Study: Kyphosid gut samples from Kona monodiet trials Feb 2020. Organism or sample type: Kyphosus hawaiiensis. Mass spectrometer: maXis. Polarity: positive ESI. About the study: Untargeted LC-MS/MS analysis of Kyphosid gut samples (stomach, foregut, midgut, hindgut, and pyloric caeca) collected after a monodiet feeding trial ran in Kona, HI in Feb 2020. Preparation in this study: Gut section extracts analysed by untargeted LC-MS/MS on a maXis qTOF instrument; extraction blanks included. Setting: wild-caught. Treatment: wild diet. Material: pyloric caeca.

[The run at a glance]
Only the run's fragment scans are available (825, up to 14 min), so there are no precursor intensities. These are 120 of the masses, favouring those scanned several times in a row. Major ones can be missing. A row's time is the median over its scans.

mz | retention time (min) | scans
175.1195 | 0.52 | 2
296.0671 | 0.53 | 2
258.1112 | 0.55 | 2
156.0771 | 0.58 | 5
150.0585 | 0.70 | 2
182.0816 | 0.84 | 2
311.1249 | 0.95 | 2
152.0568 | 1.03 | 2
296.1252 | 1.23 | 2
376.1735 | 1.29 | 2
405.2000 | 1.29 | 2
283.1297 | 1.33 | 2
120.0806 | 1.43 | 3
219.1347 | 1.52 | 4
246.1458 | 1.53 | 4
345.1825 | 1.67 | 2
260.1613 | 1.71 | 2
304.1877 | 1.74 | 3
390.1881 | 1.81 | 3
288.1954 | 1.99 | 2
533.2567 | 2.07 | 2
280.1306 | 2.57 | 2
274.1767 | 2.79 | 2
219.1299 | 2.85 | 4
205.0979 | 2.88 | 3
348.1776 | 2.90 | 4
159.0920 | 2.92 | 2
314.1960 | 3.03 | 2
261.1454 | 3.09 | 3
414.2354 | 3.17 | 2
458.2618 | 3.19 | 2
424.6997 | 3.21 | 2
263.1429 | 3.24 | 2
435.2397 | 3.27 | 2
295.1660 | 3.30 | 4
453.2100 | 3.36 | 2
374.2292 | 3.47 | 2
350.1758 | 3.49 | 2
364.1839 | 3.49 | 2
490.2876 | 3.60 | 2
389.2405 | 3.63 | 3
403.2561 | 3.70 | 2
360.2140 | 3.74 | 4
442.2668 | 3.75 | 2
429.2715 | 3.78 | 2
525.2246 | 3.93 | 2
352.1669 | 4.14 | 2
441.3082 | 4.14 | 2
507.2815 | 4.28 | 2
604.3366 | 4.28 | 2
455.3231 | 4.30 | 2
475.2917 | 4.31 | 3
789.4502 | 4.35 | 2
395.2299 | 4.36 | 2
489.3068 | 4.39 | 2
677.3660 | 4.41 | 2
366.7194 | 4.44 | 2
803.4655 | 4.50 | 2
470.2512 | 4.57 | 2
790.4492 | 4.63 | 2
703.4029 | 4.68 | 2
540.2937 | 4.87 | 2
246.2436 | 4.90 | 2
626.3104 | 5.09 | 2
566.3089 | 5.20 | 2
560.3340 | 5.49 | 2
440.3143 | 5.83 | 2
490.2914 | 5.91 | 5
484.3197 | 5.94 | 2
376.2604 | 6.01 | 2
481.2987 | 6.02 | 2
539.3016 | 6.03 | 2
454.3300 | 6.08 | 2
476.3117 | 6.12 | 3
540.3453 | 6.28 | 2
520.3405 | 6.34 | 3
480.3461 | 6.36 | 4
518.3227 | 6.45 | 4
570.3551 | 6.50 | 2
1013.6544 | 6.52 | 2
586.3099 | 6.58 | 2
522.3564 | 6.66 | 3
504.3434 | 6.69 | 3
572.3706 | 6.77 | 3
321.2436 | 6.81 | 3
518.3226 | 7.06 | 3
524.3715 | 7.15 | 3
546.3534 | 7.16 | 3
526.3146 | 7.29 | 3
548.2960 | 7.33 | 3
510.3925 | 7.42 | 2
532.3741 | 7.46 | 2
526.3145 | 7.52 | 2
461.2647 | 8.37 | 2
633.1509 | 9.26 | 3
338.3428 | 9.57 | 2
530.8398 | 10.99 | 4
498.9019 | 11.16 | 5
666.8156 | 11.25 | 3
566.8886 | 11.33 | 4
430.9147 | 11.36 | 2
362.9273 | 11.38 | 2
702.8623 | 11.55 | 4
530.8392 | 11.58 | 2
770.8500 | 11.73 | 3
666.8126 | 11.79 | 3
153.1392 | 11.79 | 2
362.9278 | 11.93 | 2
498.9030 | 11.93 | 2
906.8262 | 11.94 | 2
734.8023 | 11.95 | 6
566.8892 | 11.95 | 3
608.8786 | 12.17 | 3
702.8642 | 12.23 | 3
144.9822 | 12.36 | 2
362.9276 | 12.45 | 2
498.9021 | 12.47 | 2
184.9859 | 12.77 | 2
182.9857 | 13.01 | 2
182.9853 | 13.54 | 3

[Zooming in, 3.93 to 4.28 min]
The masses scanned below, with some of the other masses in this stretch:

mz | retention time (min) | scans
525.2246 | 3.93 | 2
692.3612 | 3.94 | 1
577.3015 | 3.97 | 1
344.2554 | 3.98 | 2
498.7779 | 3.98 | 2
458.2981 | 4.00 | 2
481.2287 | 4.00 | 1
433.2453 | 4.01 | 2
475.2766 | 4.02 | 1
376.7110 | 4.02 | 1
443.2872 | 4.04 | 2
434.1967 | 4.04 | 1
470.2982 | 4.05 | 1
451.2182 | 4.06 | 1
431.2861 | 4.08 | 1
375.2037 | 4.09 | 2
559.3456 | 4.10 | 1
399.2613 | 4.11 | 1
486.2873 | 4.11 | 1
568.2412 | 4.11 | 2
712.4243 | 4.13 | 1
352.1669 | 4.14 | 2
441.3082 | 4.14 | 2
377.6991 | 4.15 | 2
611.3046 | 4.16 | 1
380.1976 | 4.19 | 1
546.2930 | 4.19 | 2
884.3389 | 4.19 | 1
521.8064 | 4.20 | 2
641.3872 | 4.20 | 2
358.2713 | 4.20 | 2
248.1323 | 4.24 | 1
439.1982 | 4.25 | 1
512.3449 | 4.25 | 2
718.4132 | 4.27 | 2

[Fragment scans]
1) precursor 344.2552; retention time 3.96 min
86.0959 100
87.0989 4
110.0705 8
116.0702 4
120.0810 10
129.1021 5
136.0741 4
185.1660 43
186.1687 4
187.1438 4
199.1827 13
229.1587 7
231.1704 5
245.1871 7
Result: Likely formula C17H33N3O4 ([M+H]+, ion C17H34N3O4+). This scan alone may not settle the call.
Peak assignments: 231.1704 C11H23N2O3+; 229.1587 C16H21O+; 187.1438 C9H19N2O2+; 129.1021 C6H13N2O+; 120.0810 C8H10N+; 116.0702 C5H10NO2+; 110.0705 C5H8N3+; 86.0959 C5H12N+

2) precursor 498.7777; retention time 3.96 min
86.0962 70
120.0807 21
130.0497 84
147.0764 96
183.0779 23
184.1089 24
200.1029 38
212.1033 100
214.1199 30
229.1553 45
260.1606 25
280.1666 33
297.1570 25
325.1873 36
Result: Low-mass fragments fit 130.0497 C5H8NO3+, 120.0807 C8H10N+, 86.0962 C5H12N+.

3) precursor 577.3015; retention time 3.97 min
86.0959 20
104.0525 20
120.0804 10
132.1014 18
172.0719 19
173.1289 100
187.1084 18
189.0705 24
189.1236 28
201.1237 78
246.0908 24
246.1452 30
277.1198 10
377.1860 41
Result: Low-mass fragments fit 120.0804 C8H10N+, 86.0959 C5H12N+.

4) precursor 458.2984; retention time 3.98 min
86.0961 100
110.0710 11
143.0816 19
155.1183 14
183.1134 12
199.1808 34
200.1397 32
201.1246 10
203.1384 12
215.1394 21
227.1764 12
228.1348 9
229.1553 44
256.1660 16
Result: Low-mass fragments fit 155.1183 C8H15N2O+, 86.0961 C5H12N+.

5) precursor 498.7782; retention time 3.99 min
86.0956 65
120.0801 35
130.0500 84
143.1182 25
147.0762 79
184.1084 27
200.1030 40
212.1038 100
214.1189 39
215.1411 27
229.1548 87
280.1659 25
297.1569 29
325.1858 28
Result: Low-mass fragments fit 147.0762 C5H11N2O3+, 143.1182 C7H15N2O+, 130.0500 C5H8NO3+, 120.0801 C8H10N+, 86.0956 C5H12N+.

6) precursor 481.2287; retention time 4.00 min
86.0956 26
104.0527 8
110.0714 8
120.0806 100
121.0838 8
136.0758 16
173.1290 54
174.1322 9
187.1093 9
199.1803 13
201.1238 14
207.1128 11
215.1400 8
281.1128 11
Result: Ion formula probably C22H33N4O8+. This scan alone may not settle the call.
Structure candidates for C22H32N4O8 [M+H]+, most likely first: 0.10 CC(C)CC(NC(=O)C(N)CO)C(=O)NC(CC(=O)O)C(=O)NC(Cc1ccccc1)C(=O)O (in silico); 0.03 CCC(C)C(NC(=O)C(N)CO)C(=O)NC(CC(=O)O)C(=O)NC(Cc1ccccc1)C(=O)O (in silico); 0.87 something else
Peak assignments: 281.1128 C13H17N2O5+; 207.1128 C11H15N2O2+; 201.1238 C9H17N2O3+; 199.1803 C11H23N2O+; 173.1290 C8H17N2O2+; 136.0758 C8H10NO+; 120.0806 C8H10N+; 110.0714 C5H8N3+; 86.0956 C5H12N+

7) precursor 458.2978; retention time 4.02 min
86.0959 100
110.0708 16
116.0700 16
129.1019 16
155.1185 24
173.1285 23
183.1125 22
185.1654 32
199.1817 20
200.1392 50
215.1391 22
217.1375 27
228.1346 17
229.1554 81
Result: Low-mass fragments fit 155.1185 C8H15N2O+, 116.0700 C5H10NO2+, 110.0708 C5H8N3+, 86.0959 C5H12N+.

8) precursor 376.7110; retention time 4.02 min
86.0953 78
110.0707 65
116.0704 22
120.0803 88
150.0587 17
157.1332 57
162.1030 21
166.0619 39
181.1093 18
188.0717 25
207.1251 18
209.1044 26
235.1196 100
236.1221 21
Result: Low-mass fragments fit 120.0803 C8H10N+, 116.0704 C5H10NO2+, 110.0707 C5H8N3+, 86.0953 C5H12N+.

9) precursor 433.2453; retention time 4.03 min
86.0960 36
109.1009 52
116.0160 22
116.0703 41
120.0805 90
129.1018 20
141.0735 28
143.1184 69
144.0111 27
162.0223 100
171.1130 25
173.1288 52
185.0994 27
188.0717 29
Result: Likely formula C22H32N4O5 ([M+H]+, ion C22H33N4O5+). This scan alone may not settle the call.
Structure candidates for C22H32N4O5 [M+H]+, most likely first: 0.10 CC(C)CC(NC(=O)CN)C(=O)NC(Cc1ccccc1)C(=O)N1CCCC1C(=O)O (in silico); 0.05 CCC(C)C(NC(=O)CN)C(=O)NC(Cc1ccccc1)C(=O)N1CCCC1C(=O)O (in silico); 0.85 something else
Peak assignments: 173.1288 C8H17N2O2+; 171.1130 C8H15N2O2+; 143.1184 C7H15N2O+; 129.1018 C6H13N2O+; 120.0805 C8H10N+; 116.0703 C5H10NO2+; 109.1009 C8H13+; 86.0960 C5H12N+

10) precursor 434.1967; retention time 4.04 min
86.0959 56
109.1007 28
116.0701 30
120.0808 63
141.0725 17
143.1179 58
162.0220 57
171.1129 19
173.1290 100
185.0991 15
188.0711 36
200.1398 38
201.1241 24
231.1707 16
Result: Likely formula C18H31N3O7S ([M+H]+, ion C18H32N3O7S+). This scan alone may not settle the call.
Structure candidates for C18H31N3O7S [M+H]+, most likely first: 0.26 CCCCCC(CC=O)SCC(NC(=O)CCC(N)C(=O)O)C(=O)NCC(=O)O; 0.74 something else
Peak assignments: 231.1707 C11H23N2O3+; 201.1241 C9H17N2O3+; 200.1398 C9H18N3O2+; 188.0711 C11H10NO2+; 185.0991 C10H17OS+; 173.1290 C8H17N2O2+; 171.1129 C8H15N2O2+; 162.0220 C5H8NO3S+; 143.1179 C7H15N2O+; 141.0725 C8H13S+; 120.0808 C8H10N+; 116.0701 C5H10NO2+; 109.1007 C8H13+; 86.0959 C5H12N+

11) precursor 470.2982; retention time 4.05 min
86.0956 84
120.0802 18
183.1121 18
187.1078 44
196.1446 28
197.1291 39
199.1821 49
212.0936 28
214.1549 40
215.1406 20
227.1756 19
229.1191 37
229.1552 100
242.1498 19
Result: Likely formula C22H39N5O6 ([M+H]+, ion C22H40N5O6+).
Peak assignments: 242.1498 C11H20N3O3+; 229.1552 C11H21N2O3+; 229.1191 C10H17N2O4+; 227.1756 C12H23N2O2+; 215.1406 C13H17N3+•; 214.1549 C10H20N3O2+; 212.0936 C11H10N5+; 197.1291 C10H17N2O2+; 196.1446 C10H18N3O+; 187.1078 C8H15N2O3+; 183.1121 C9H15N2O2+; 120.0802 C8H10N+; 86.0956 C5H12N+

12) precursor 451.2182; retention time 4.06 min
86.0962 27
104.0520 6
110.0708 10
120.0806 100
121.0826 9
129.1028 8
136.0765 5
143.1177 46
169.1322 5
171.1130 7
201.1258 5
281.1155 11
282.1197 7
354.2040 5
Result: Likely formula C21H30N4O7 ([M+H]+, ion C21H31N4O7+).
Peak assignments: 281.1155 C18H17O3+; 171.1130 C8H15N2O2+; 169.1322 C9H17N2O+; 143.1177 C7H15N2O+; 129.1028 C6H13N2O+; 120.0806 C8H10N+; 110.0708 C5H8N3+; 86.0962 C5H12N+

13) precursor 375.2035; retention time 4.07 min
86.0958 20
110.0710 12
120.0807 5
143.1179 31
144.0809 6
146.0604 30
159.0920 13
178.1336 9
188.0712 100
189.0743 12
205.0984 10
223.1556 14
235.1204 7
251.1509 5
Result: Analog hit: Val-trp | CC(C)C(N)C(=O)NC(Cc1c[nH]c2ccccc12)C(=O)O | [M+H]+ | delta +71.0371 | +C3H5NO. That gives C19H26N4O4 ([M+H]+). The scaffold is a hypothesis.
Peak assignments: 188.0712 C11H10NO2+; 159.0920 C10H11N2+; 146.0604 C9H8NO+; 144.0809 C10H10N+; 143.1179 C7H15N2O+; 120.0807 C8H10N+; 110.0710 C5H8N3+; 86.0958 C5H12N+

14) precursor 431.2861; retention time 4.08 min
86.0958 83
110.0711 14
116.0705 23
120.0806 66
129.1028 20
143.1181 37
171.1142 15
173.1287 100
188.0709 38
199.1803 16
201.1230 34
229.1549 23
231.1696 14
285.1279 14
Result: Likely formula C20H38N4O6 ([M+H]+, ion C20H39N4O6+). This scan alone may not settle the call.
Peak assignments: 231.1696 C11H23N2O3+; 229.1549 C11H21N2O3+; 201.1230 C9H17N2O3+; 199.1803 C11H23N2O+; 188.0709 C11H10NO2+; 173.1287 C8H17N2O2+; 143.1181 C7H15N2O+; 129.1028 C6H13N2O+; 120.0806 C8H10N+; 116.0705 C5H10NO2+; 110.0711 C5H8N3+; 86.0958 C5H12N+

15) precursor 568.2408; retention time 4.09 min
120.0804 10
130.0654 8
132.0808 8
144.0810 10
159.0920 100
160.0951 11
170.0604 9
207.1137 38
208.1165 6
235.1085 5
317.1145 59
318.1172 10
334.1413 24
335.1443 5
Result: Likely formula C28H33N5O8 ([M+H]+, ion C28H34N5O8+). Class: Polypeptides.
Structure candidates for C28H33N5O8 [M+H]+, most likely first: 0.20 NC(CO)C(=O)NC(Cc1ccccc1)C(=O)NC(Cc1c[nH]c2ccccc12)C(=O)NC(CCC(=O)O)C(=O)O (in silico); 0.80 something else
Peak assignments: 317.1145 C19H15N3O2+•; 235.1085 C12H15N2O3+; 170.0604 C11H8NO+; 159.0920 C10H11N2+; 144.0810 C10H10N+; 132.0808 C9H10N+; 130.0654 C9H8N+; 120.0804 C8H10N+

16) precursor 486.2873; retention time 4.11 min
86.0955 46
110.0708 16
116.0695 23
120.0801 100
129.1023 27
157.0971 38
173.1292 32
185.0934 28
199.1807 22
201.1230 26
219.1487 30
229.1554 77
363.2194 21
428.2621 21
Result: Low-mass fragments fit 129.1023 C6H13N2O+, 120.0801 C8H10N+, 116.0695 C5H10NO2+, 110.0708 C5H8N3+, 86.0955 C5H12N+.

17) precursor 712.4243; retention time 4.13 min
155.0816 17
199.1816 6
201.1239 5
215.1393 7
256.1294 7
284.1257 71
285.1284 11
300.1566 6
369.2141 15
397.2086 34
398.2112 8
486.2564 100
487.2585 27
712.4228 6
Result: Likely formula C33H57N7O10 ([M+H]+, ion C33H58N7O10+). Class: Carboxylic acids and derivatives.
Peak assignments: 712.4228 precursor; 486.2564 C21H36N5O8+; 300.1566 C14H18N7O+; 284.1257 C13H14N7O+; 215.1393 C10H19N2O3+; 201.1239 C9H17N2O3+; 155.0816 C7H11N2O2+

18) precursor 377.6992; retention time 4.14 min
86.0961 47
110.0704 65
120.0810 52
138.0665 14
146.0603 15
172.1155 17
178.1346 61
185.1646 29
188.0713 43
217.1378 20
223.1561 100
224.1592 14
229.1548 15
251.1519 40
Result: Low-mass fragments fit 120.0810 C8H10N+, 110.0704 C5H8N3+, 86.0961 C5H12N+.

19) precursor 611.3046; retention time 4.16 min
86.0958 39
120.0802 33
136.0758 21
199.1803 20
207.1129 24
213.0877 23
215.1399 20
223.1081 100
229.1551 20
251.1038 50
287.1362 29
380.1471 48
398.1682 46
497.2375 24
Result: Ion formula probably C30H44N4NaO8+. Another ion of the same compound would help confirm this.
Peak assignments: 287.1362 C14H20N2NaO3+; 251.1038 C15H16NaO2+; 215.1399 C13H20NaO+; 199.1803 C11H23N2O+; 136.0758 C8H10NO+; 120.0802 C8H10N+; 86.0958 C5H12N+

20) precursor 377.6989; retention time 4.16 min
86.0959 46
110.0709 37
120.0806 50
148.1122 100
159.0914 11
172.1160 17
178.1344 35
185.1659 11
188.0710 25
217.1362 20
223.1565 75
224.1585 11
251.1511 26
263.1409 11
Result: Low-mass fragments fit 159.0914 C10H11N2+, 148.1122 C10H14N+, 120.0806 C8H10N+, 110.0709 C5H8N3+, 86.0959 C5H12N+.

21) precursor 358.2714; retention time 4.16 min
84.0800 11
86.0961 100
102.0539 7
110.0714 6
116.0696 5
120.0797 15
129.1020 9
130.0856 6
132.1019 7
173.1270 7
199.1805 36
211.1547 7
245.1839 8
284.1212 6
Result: Likely formula C18H35N3O4 ([M+H]+, ion C18H36N3O4+).
Structure candidates for C18H35N3O4 [M+H]+, most likely first: 0.13 Leu-leu-leu, CC(C)CC(N)C(=O)NC(CC(C)C)C(=O)NC(CC(C)C)C(=O)O; 0.04 Leu-Leu-Ile, CCC(C)C(NC(=O)C(CC(C)C)NC(=O)C(N)CC(C)C)C(=O)O; 0.03 Ile-Ile-Ile, CCC(C)C(N)C(=O)NC(C(=O)NC(C(=O)O)C(C)CC)C(C)CC; 0.80 something else
Peak assignments: 199.1805 C11H23N2O+; 132.1019 C6H14NO2+; 130.0856 C6H12NO2+; 129.1020 C6H13N2O+; 120.0797 C8H10N+; 116.0696 C5H10NO2+; 110.0714 C5H8N3+; 102.0539 C4H8NO2+; 86.0961 C5H12N+; 84.0800 C5H10N+

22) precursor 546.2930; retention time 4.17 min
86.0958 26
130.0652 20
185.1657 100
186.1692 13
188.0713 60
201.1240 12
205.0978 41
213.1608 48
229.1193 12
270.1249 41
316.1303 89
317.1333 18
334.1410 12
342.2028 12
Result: Likely formula C27H39N5O7 ([M+H]+, ion C27H40N5O7+). Class: Polypeptides.
Structure candidates for C27H39N5O7 [M+H]+, most likely first: 0.07 CC(C)CC(N)C(=O)NC(C(=O)NC(CCC(=O)O)C(=O)NC(Cc1c[nH]c2ccccc12)C(=O)O)C(C)C (in silico); 0.06 CCC(C)C(N)C(=O)NC(C(=O)NC(CCC(=O)O)C(=O)NC(Cc1c[nH]c2ccccc12)C(=O)O)C(C)C (in silico); 0.87 something else
Peak assignments: 334.1410 C18H22O6+•; 270.1249 C17H18O3+•; 229.1193 C13H15N3O+•; 205.0978 C11H13N2O2+; 201.1240 C9H17N2O3+; 188.0713 C11H10NO2+; 130.0652 C9H8N+; 86.0958 C5H12N+

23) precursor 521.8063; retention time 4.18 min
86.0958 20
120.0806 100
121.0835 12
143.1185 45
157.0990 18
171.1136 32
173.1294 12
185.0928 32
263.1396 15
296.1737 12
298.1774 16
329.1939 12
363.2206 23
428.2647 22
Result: Low-mass fragments fit 143.1185 C7H15N2O+, 120.0806 C8H10N+, 86.0958 C5H12N+.

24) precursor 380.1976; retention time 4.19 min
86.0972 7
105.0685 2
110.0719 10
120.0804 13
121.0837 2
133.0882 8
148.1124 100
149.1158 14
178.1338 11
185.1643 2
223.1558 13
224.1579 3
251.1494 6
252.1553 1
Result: Low-mass fragments fit 148.1124 C10H14N+, 120.0804 C8H10N+.

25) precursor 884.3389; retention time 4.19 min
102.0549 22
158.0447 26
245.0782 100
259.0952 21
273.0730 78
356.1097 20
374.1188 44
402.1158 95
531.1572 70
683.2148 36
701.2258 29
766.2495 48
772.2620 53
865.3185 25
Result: Low-mass fragments fit 102.0549 C4H8NO2+.

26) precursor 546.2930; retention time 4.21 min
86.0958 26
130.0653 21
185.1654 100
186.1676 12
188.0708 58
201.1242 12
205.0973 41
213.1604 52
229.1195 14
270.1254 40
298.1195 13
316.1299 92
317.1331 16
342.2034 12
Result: Likely formula C27H39N5O7 ([M+H]+, ion C27H40N5O7+). Class: Polypeptides.
Structure candidates for C27H39N5O7 [M+H]+, most likely first: 0.07 CC(C)CC(N)C(=O)NC(C(=O)NC(CCC(=O)O)C(=O)NC(Cc1c[nH]c2ccccc12)C(=O)O)C(C)C (in silico); 0.06 CCC(C)C(N)C(=O)NC(C(=O)NC(CCC(=O)O)C(=O)NC(Cc1c[nH]c2ccccc12)C(=O)O)C(C)C (in silico); 0.87 something else
Peak assignments: 270.1254 C17H18O3+•; 229.1195 C13H15N3O+•; 213.1604 C11H21N2O2+; 205.0973 C11H13N2O2+; 188.0708 C11H10NO2+; 185.1654 C10H21N2O+; 130.0653 C9H8N+; 86.0958 C5H12N+

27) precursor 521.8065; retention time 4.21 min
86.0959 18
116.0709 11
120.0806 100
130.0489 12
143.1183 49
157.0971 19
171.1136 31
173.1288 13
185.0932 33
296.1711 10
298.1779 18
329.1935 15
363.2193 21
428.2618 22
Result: Low-mass fragments fit 143.1183 C7H15N2O+, 130.0489 C5H8NO3+, 120.0806 C8H10N+, 116.0709 C5H10NO2+, 86.0959 C5H12N+.

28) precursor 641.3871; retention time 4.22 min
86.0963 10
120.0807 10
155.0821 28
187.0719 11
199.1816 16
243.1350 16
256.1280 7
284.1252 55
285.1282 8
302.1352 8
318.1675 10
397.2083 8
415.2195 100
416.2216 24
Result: Likely formula C30H52N6O9 ([M+H]+, ion C30H53N6O9+).
Peak assignments: 397.2083 C18H29N4O6+; 256.1280 C11H18N3O4+; 243.1350 C12H15N6+; 155.0821 C7H11N2O2+; 120.0807 C8H10N+; 86.0963 C5H12N+

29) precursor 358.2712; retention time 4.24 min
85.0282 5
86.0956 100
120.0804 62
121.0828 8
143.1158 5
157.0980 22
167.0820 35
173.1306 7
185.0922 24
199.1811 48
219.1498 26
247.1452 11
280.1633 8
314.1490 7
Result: Ion formula probably C18H36N3O4+.
Structure candidates for C18H35N3O4 [M+H]+, most likely first: 0.22 Leu-leu-leu, CC(C)CC(N)C(=O)NC(CC(C)C)C(=O)NC(CC(C)C)C(=O)O; 0.06 Ile-Ile-Ile, CCC(C)C(N)C(=O)NC(C(=O)NC(C(=O)O)C(C)CC)C(C)CC; 0.05 Ile-Leu-Leu, CCC(C)C(N)C(=O)NC(CC(C)C)C(=O)NC(CC(C)C)C(=O)O; 0.04 Leu-Ile-Leu, CCC(C)C(NC(=O)C(N)CC(C)C)C(=O)NC(CC(C)C)C(=O)O; 0.03 Leu-Leu-Ile, CCC(C)C(NC(=O)C(CC(C)C)NC(=O)C(N)CC(C)C)C(=O)O; 0.60 something else
Peak assignments: 199.1811 C11H23N2O+; 185.0922 C8H13N2O3+; 167.0820 C8H11N2O2+; 120.0804 C8H10N+; 86.0956 C5H12N+; 85.0282 C4H5O2+

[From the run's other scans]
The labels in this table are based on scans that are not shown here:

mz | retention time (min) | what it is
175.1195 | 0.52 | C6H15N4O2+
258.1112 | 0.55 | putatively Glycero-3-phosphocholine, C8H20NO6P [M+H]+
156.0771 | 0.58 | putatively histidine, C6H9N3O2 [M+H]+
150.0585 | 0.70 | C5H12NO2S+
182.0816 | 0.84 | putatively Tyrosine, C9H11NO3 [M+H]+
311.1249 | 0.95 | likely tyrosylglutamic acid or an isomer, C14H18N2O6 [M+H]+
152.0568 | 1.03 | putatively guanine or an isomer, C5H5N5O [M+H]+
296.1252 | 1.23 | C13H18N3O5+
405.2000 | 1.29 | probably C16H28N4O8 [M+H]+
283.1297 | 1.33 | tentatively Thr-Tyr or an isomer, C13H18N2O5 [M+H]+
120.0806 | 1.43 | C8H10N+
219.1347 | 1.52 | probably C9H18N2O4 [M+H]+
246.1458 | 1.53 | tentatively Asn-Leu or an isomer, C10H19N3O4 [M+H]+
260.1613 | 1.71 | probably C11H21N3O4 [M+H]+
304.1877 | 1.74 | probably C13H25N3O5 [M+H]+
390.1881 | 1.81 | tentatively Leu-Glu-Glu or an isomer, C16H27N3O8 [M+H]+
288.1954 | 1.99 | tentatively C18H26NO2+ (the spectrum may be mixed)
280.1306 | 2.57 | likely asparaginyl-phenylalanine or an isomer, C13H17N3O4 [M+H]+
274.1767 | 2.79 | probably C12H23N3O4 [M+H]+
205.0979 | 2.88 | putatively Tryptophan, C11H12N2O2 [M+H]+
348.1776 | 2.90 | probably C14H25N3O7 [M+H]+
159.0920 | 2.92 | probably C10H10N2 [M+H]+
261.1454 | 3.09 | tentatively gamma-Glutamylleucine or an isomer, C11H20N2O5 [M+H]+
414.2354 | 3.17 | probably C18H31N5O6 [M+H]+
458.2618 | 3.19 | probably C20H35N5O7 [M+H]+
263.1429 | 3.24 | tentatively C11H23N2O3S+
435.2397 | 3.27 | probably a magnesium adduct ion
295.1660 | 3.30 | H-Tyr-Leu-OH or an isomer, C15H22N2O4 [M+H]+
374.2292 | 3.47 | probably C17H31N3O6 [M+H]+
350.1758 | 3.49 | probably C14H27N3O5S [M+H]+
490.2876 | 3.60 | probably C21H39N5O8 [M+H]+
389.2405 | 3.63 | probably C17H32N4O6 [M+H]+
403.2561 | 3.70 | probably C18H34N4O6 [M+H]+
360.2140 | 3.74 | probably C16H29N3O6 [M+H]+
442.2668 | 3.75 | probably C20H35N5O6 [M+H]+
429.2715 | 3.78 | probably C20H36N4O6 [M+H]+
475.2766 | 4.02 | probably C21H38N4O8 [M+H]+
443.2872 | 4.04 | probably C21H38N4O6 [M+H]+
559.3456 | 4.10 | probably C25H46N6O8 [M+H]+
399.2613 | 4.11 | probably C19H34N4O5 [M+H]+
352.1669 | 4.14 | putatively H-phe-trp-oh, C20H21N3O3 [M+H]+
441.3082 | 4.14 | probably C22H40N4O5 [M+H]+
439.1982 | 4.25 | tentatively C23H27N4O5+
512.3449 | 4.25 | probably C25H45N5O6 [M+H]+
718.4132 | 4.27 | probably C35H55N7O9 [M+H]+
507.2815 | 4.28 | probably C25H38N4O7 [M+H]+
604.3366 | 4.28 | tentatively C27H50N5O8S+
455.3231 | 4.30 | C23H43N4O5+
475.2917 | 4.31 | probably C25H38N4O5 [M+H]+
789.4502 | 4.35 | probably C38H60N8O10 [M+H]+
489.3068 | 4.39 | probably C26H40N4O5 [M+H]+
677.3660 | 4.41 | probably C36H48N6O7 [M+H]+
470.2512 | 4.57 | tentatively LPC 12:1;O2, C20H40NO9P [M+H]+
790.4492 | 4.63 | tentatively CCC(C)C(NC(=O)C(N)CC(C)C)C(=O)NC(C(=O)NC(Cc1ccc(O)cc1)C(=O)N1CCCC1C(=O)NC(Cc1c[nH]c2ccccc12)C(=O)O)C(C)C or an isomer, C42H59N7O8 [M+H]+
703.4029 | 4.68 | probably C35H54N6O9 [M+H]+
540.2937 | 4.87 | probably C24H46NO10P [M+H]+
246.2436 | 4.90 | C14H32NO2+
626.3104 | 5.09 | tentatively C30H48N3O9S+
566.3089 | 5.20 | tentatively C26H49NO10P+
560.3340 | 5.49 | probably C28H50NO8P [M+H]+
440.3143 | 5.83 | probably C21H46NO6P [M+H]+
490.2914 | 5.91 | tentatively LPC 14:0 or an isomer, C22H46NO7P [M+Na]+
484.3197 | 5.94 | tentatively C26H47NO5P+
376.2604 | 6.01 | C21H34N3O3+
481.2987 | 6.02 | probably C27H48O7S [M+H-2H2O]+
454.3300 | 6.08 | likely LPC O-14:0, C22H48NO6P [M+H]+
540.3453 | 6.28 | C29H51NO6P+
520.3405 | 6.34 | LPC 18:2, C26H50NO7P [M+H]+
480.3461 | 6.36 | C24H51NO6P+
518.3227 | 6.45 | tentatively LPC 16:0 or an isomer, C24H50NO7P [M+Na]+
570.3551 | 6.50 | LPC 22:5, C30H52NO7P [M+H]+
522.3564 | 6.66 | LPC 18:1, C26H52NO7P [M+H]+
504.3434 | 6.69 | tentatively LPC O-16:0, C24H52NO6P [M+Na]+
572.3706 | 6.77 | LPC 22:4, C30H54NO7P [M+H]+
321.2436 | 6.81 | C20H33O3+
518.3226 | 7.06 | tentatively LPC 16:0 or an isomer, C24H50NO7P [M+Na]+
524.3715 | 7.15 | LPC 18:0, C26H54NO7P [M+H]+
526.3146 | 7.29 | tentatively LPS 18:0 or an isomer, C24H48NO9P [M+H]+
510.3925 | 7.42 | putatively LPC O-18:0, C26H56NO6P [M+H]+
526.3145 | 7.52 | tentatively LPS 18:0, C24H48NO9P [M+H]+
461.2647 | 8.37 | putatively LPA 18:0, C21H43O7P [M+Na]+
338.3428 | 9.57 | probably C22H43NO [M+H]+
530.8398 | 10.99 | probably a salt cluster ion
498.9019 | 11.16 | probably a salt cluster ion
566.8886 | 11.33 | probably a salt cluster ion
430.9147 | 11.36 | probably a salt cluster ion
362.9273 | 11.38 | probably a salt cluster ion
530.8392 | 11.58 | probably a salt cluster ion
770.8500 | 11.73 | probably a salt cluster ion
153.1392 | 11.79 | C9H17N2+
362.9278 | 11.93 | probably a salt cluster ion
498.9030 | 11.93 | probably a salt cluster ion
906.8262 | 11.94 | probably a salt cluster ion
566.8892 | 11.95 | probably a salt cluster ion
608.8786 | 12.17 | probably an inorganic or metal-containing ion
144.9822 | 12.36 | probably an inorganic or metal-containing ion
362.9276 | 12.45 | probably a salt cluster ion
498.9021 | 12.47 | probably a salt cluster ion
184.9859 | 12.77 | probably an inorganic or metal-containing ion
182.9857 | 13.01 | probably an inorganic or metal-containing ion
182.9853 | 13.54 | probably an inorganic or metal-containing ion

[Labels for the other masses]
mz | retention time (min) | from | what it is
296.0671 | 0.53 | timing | probably [M+K]+ of the molecule that gives 258.1112 (putatively Glycero-3-phosphocholine)
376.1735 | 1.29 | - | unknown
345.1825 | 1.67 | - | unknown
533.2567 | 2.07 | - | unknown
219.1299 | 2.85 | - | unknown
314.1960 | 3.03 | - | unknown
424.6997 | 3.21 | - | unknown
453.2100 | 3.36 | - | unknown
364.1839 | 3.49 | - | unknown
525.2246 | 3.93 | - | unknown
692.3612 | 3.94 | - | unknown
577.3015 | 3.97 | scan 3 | unknown
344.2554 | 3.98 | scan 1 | probably C17H33N3O4 [M+H]+
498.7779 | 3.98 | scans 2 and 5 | unknown
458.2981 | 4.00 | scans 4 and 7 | unknown
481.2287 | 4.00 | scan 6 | tentatively C22H33N4O8+
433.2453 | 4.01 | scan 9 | probably C22H32N4O5 [M+H]+
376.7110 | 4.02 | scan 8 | unknown
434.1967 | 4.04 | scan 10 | probably C18H31N3O7S [M+H]+
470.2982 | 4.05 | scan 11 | probably C22H39N5O6 [M+H]+
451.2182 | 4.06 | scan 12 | probably C21H30N4O7 [M+H]+
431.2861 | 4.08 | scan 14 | probably C20H38N4O6 [M+H]+
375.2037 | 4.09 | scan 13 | probably C19H26N4O4 [M+H]+
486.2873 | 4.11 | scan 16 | unknown
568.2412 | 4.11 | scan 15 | probably C28H33N5O8 [M+H]+
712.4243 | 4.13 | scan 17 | probably C33H57N7O10 [M+H]+
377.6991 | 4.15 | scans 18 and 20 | unknown
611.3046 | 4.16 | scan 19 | tentatively C30H44N4NaO8+
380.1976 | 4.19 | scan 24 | unknown
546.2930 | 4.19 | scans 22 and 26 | probably C27H39N5O7 [M+H]+
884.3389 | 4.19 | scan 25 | unknown
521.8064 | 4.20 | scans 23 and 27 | unknown
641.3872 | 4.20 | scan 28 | probably C30H52N6O9 [M+H]+
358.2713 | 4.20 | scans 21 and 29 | probably C18H35N3O4 [M+H]+
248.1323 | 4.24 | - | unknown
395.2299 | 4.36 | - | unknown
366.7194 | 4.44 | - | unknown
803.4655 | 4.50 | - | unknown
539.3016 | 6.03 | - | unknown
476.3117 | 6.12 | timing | probably [M+Na]+ of the molecule that gives 454.3300 (likely LPC O-14:0)
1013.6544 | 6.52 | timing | probably [2M+Na]+ of the molecule that gives 518.3227 (tentatively LPC 16:0 or an isomer)
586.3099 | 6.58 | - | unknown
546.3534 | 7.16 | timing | probably [M+Na]+ of the molecule that gives 524.3715 (LPC 18:0)
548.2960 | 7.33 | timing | probably [M+Na]+ of the molecule that gives 526.3146 (tentatively LPS 18:0 or an isomer)
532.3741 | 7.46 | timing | probably [M+Na]+ of the molecule that gives 510.3925 (putatively LPC O-18:0)
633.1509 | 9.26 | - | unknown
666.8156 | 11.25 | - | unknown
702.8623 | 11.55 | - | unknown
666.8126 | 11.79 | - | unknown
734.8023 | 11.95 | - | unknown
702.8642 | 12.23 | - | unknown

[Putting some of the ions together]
- At 0.55 min, 2 masses probably come from one molecule, putatively Glycero-3-phosphocholine (C8H20NO6P): 258.1112 [M+H]+ and 296.0671 [M+K]+.
- At 6.08 min, 2 masses probably come from one molecule, likely LPC O-14:0 (C22H48NO6P): 454.3300 [M+H]+ and 476.3117 [M+Na]+.
- At 6.45 min, 2 masses probably come from one molecule, tentatively LPC 16:0 or an isomer (C24H50NO7P): 518.3227 [M+Na]+ and 1013.6544 [2M+Na]+.
- At 7.15 min, 2 masses probably come from one molecule, LPC 18:0 (C26H54NO7P): 524.3715 [M+H]+ and 546.3534 [M+Na]+.
- At 7.29 min, 2 masses probably come from one molecule, tentatively LPS 18:0 or an isomer (C24H48NO9P): 526.3146 [M+H]+ and 548.2960 [M+Na]+.
- At 7.42 min, 2 masses probably come from one molecule, putatively LPC O-18:0 (C26H56NO6P): 510.3925 [M+H]+ and 532.3741 [M+Na]+.